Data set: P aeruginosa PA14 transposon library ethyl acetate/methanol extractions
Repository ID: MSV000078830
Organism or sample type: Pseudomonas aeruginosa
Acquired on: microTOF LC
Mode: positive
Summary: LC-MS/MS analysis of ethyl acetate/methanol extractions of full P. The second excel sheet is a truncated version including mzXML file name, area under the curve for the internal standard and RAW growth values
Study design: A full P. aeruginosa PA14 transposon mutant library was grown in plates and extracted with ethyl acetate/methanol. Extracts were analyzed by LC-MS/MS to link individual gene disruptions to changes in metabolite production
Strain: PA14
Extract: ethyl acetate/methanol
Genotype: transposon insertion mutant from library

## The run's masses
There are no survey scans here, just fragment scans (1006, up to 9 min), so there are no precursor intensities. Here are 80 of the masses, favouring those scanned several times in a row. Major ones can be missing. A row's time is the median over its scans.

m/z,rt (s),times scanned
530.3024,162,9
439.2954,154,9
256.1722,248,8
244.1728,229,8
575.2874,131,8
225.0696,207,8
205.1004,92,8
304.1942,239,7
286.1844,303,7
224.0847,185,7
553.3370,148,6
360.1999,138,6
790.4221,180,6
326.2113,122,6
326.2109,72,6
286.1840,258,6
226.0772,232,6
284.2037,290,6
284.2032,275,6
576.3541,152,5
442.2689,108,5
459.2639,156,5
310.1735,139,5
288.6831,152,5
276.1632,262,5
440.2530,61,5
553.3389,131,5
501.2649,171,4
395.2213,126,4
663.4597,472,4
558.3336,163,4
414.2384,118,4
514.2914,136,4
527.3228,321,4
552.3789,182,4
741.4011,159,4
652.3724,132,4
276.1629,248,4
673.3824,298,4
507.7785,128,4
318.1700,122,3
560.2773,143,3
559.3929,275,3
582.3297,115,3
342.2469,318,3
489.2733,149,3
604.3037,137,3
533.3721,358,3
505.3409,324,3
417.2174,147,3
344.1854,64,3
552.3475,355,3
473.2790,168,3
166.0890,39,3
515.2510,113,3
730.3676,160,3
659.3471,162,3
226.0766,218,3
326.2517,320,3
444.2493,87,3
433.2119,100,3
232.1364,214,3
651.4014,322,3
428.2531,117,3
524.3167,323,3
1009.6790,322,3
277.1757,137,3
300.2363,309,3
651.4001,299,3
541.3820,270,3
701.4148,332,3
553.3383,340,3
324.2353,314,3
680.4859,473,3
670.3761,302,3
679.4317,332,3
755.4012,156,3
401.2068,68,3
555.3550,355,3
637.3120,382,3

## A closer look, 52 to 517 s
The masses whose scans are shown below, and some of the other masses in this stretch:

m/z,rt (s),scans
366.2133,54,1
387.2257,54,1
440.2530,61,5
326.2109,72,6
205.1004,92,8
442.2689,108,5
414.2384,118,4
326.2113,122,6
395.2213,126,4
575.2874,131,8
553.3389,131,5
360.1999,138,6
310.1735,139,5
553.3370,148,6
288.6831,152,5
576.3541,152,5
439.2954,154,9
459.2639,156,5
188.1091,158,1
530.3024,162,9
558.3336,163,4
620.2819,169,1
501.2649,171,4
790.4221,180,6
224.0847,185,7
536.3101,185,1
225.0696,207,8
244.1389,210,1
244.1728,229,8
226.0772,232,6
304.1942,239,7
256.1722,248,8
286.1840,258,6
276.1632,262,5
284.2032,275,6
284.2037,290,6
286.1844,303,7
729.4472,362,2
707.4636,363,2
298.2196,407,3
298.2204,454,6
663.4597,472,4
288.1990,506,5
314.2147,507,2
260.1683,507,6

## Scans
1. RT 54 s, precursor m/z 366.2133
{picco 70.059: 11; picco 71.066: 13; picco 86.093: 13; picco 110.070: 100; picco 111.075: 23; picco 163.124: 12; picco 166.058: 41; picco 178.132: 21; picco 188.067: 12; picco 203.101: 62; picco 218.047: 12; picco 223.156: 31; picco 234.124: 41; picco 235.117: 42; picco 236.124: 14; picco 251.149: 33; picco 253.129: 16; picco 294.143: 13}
Ion formula probably C17H28N5O4+.
Assigned peaks:
  294.143 C14H20N3O4+ (C3H8N2 lost)
  253.129 C11H17N4O3+ (C6H11NO lost)
  251.149 C12H19N4O2+ (C5H9NO2 lost)
  235.117 C11H15N4O2+ (C6H13NO2 lost)
  234.124 C12H16N3O2+ (C5H12N2O2 lost)
  223.156 C11H19N4O+ (C6H9NO3 lost)
  188.067 C6H10N3O4+ (C11H18N2 lost)
  178.132 C10H16N3+ (C7H12N2O4 lost)
  163.124 C10H15N2+
  110.070 C5H8N3+
Chance of each structure for C17H27N5O4 [M+H]+:
  CCC(C)C(N)C(=O)NC(Cc1cnc[nH]1)C(=O)N1CCCC1C(=O)O (0.22)
  CCC(C)C(NC(=O)C(Cc1cnc[nH]1)NC(=O)C1CCCN1)C(=O)O (0.08)
  CC(C)CC(NC(=O)C(Cc1cnc[nH]1)NC(=O)C1CCCN1)C(=O)O (0.06)
  CCC(C)C(NC(=O)C(N)Cc1cnc[nH]1)C(=O)N1CCCC1C(=O)O (0.05)
  CC(C)CC(NC(=O)C(N)Cc1cnc[nH]1)C(=O)N1CCCC1C(=O)O (0.03)
  none of these (0.56)

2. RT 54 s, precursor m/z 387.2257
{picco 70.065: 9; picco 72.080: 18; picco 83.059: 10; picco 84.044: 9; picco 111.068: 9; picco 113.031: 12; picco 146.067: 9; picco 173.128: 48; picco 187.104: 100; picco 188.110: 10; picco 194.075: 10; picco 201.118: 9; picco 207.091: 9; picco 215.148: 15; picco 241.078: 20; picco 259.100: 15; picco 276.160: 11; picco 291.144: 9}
Composition C17H31N4O6+; not identified further. A better scan would help confirm this.

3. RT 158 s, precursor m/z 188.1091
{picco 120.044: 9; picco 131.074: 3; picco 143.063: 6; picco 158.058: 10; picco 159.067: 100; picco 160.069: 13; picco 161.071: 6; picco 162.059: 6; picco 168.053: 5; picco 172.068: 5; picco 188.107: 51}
C12H14NO+; most likely C12H13NO as [M+H]+. No structure assigned.
Assigned peaks:
  188.107 C12H14NO+ (precursor)
  158.058 C10H8NO+ (C2H6 lost)
  120.044 C7H6NO+ (C5H8 lost)
Chance of each structure for C12H13NO [M+H]+:
  2-propylquinolin-4-ol, CCCc1cc(=O)c2ccccc2[nH]1 (0.17)
  none of these (0.83)

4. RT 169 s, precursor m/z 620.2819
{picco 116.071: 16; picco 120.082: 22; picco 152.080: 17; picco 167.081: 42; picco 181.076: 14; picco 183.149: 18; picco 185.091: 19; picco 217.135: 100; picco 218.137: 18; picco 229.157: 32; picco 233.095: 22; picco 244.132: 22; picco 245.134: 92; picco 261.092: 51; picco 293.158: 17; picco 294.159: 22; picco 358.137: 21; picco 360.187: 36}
Ion formula probably C29H42N5O8S+. A better scan would help confirm this.
Assigned peaks:
  185.091 C8H13N2O3+
  183.149 C10H19N2O+
  167.081 C8H11N2O2+
  120.082 C8H10N+
  116.071 C5H10NO2+
Chance of each structure for C29H41N5O8S [M+H]+:
  CSCCC(NC(=O)C(N)CCC(=O)O)C(=O)N1CCCC1C(=O)NC(Cc1ccccc1)C(=O)N1CCCC1C(=O)O (in silico) (0.12)
  none of these (0.88)

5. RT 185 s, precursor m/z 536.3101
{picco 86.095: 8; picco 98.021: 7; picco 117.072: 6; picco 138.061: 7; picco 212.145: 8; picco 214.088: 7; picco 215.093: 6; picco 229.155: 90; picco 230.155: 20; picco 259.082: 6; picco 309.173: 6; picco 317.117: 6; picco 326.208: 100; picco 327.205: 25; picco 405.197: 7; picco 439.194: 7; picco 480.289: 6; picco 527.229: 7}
C26H42N5O7+; most likely C26H41N5O7 as [M+H]+. No structure assigned. Class: Polypeptides. A better scan would help confirm this.
Assigned peaks:
  405.197 C21H29N2O6+ (C5H13N3O lost)
  317.117 C16H17N2O5+
  230.155 C15H20NO+
  229.155 C11H21N2O3+
  214.088 C13H12NO2+
  212.145 C15H18N+
  86.095 C5H12N+
Chance of each structure for C26H41N5O7 [M+H]+:
  CCC(C)C(NC(=O)C1CCCN1C(=O)C1CCCN1C(=O)C(NC(=O)C1CCC(=O)N1)C(C)C)C(=O)O (in silico) (0.08)
  CC(C)CC(NC(=O)C1CCCN1C(=O)C1CCCN1C(=O)C(NC(=O)C1CCC(=O)N1)C(C)C)C(=O)O (in silico) (0.05)
  none of these (0.87)

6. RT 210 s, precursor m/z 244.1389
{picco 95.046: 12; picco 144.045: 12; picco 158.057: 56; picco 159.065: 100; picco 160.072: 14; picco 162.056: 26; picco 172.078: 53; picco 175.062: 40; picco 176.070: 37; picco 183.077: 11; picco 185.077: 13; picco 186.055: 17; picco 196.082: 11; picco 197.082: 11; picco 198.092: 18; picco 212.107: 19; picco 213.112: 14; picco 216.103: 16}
Reads as calcium adduct ion (CaC14H22N+).

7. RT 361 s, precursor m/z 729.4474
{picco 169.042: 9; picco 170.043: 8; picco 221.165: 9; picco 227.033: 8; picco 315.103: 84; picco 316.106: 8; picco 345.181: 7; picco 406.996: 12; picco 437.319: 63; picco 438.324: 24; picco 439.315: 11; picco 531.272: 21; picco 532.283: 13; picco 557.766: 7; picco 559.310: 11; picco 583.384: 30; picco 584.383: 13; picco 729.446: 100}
C36H66NaO13+; most likely C36H66O13 as [M+Na]+. No structure assigned. A better scan would help confirm this.
Assigned peaks:
  729.446 C36H66NaO13+ (precursor)
  531.272 C24H44NaO11+ (C12H22O2 lost)
  437.319 C24H46NaO5+
Chance of each structure for C36H66O13 [M+Na]+:
  CCCCCCCCCC(CC(=O)O)OC(=O)CC(CCCCCCCCC)OC1OC(C)C(O)C(O)C1OC1OC(C)C(O)C(O)C1O (0.35)
  none of these (0.65)

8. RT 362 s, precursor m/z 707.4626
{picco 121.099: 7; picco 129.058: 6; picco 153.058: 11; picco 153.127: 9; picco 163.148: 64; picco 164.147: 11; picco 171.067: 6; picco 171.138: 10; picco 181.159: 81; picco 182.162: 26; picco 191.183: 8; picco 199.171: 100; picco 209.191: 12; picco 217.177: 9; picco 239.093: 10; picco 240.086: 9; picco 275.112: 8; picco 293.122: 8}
Comes out with scan 7, and the two masses fit one molecule, C36H66O13, as [M+Na]+ there and [M+H]+ here. Tentatively CCCCCCCCCC(CC(=O)O)OC(=O)CC(CCCCCCCCC)OC1OC(C)C(O)C(O)C1OC1OC(C)C(O)C(O)C1O or a related isomer (C36H66O13, [M+H]+).
Assigned peaks:
  293.122 C12H21O8+
  275.112 C12H19O7+
  239.093 C12H15O5+
  209.191 C14H25O+
  199.171 C12H23O2+
  181.159 C12H21O+
  171.138 C10H19O2+
  171.067 C8H11O4+
  163.148 C12H19+
  153.127 C10H17O+
  121.099 C9H13+
Chance of each structure for C36H66O13 [M+H]+:
  CCCCCCCCCC(CC(=O)O)OC(=O)CC(CCCCCCCCC)OC1OC(C)C(O)C(O)C1OC1OC(C)C(O)C(O)C1O (0.13)
  none of these (0.87)

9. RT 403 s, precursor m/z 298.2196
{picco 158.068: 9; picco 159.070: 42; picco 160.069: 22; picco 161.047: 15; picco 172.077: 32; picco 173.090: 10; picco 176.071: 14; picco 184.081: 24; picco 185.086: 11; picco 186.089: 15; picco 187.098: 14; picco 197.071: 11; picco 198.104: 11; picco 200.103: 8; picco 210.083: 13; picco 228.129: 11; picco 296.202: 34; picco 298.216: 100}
Ion formula probably C20H28NO+. A better scan would help confirm this.

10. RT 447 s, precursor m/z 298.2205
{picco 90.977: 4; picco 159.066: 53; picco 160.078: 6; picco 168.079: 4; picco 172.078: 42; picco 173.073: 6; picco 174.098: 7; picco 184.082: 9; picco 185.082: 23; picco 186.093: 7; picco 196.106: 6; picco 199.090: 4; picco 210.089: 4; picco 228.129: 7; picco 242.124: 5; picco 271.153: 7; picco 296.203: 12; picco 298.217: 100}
Ion formula probably C20H28NO+. A better scan would help confirm this.

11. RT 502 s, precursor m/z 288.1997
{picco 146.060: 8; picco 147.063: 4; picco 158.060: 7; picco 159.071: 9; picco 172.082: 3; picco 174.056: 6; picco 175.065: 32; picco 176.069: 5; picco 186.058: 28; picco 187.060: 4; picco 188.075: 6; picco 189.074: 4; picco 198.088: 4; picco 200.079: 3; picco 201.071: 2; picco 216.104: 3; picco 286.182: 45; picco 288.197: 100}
Ion formula probably C18H26NO2+.

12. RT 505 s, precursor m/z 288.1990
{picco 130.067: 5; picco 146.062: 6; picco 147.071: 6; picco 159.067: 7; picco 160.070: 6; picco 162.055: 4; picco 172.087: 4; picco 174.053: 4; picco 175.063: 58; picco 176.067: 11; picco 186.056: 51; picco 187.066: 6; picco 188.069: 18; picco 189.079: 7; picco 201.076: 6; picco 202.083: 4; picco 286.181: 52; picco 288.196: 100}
Reads as calcium adduct ion (CaC17H30N+).

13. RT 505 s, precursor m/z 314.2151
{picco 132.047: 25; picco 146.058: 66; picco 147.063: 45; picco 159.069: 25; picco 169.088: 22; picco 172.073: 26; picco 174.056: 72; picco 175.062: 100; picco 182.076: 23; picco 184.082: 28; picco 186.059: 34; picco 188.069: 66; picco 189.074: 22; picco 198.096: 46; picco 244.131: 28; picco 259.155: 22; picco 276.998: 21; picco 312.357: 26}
Ion formula probably C20H28NO2+. A better scan would help confirm this.

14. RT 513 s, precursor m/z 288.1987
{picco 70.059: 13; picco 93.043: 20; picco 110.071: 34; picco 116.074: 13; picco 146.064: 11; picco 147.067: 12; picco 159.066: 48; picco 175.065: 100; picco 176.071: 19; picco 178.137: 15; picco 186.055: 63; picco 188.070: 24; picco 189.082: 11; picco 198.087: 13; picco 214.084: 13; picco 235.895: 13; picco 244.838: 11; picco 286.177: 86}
Composition C18H26NO2+; not identified further.

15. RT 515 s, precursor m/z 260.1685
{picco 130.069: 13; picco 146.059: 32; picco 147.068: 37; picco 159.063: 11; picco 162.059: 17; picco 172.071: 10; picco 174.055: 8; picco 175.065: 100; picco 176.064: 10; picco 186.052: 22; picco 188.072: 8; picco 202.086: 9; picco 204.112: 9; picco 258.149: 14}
[M+H]+ of C16H21NO2; best candidate, uncertain: 2-heptyl-3-hydroxy-4(1H)-Quinolone, CCCCCCCc1nc2ccccc2c(O)c1O.
Assigned peaks:
  202.086 C12H12NO2+ (C4H10 lost)
  188.072 C11H10NO2+ (C5H12 lost)
  174.055 C10H8NO2+ (C6H14 lost)
  146.059 C9H8NO+ (C7H14O lost)
Chance of each structure for C16H21NO2 [M+H]+:
  2-heptyl-3-hydroxy-4(1H)-Quinolone, CCCCCCCc1nc2ccccc2c(O)c1O (0.52)
  none of these (0.48)

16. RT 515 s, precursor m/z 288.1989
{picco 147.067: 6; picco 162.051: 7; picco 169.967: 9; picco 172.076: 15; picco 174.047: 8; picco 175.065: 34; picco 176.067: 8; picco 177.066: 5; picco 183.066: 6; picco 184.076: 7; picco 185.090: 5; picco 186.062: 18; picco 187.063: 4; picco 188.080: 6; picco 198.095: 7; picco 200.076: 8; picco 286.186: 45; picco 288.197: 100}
Ion formula probably C18H26NO2+. A better scan would help confirm this.

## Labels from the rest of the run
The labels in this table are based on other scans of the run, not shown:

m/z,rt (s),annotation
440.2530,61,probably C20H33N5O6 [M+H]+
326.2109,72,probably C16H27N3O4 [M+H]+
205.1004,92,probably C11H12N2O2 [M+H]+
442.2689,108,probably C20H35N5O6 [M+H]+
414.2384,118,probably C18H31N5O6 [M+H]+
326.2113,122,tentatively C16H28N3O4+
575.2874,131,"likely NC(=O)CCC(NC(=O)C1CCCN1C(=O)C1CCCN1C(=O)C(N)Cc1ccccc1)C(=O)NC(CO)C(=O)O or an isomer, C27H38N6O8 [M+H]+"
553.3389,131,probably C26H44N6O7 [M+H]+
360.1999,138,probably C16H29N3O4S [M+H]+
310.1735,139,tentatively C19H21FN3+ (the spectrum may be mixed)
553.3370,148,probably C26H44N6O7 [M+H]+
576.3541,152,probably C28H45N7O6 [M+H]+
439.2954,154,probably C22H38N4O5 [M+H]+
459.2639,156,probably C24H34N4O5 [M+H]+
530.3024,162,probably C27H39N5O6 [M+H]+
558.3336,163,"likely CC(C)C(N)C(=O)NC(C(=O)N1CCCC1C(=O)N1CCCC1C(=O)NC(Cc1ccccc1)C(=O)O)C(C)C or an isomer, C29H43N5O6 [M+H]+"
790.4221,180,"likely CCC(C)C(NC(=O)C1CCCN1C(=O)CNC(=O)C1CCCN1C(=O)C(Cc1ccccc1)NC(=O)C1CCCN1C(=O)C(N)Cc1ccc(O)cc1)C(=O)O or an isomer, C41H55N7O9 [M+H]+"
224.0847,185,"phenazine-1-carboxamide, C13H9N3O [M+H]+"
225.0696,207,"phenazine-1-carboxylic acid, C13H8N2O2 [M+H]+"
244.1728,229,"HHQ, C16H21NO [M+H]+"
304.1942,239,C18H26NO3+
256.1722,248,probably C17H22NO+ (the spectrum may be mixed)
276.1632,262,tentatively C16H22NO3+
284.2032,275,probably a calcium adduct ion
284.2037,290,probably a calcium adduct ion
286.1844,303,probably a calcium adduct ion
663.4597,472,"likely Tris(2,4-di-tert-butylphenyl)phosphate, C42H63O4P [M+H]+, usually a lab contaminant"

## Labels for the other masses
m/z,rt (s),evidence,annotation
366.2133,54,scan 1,tentatively C17H28N5O4+
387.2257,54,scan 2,probably C17H31N4O6+
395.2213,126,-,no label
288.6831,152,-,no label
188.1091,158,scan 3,probably C12H13NO [M+H]+
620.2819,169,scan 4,tentatively C29H42N5O8S+
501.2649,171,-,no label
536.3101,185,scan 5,probably C26H41N5O7 [M+H]+
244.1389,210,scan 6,probably a calcium adduct ion
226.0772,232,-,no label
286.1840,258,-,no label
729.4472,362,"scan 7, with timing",probably [M+Na]+ of the molecule that gives 707.4636 (C36H66O13)
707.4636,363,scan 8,"tentatively CCCCCCCCCC(CC(=O)O)OC(=O)CC(CCCCCCCCC)OC1OC(C)C(O)C(O)C1OC1OC(C)C(O)C(O)C1O or an isomer, C36H66O13 [M+H]+"
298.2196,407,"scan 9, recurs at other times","tentatively C20H28NO+ (perhaps background, or a peak's tail)"
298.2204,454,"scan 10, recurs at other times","tentatively C20H28NO+ (perhaps background, or a peak's tail)"
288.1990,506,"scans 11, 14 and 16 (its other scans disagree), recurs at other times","tentatively C18H26NO2+ (perhaps background, or a peak's tail)"
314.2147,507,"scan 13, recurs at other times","tentatively C20H28NO2+ (perhaps background, or a peak's tail)"
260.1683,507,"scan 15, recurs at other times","tentatively 2-heptyl-3-hydroxy-4(1H)-Quinolone, C16H21NO2 [M+H]+ (perhaps background, or a peak's tail)"

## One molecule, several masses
- At 363 s, 2 masses probably come from one molecule, tentatively CCCCCCCCCC(CC(=O)O)OC(=O)CC(CCCCCCCCC)OC1OC(C)C(O)C(O)C1OC1OC(C)C(O)C(O)C1O or an isomer (C36H66O13): 707.4636 [M+H]+ and 729.4472 [M+Na]+.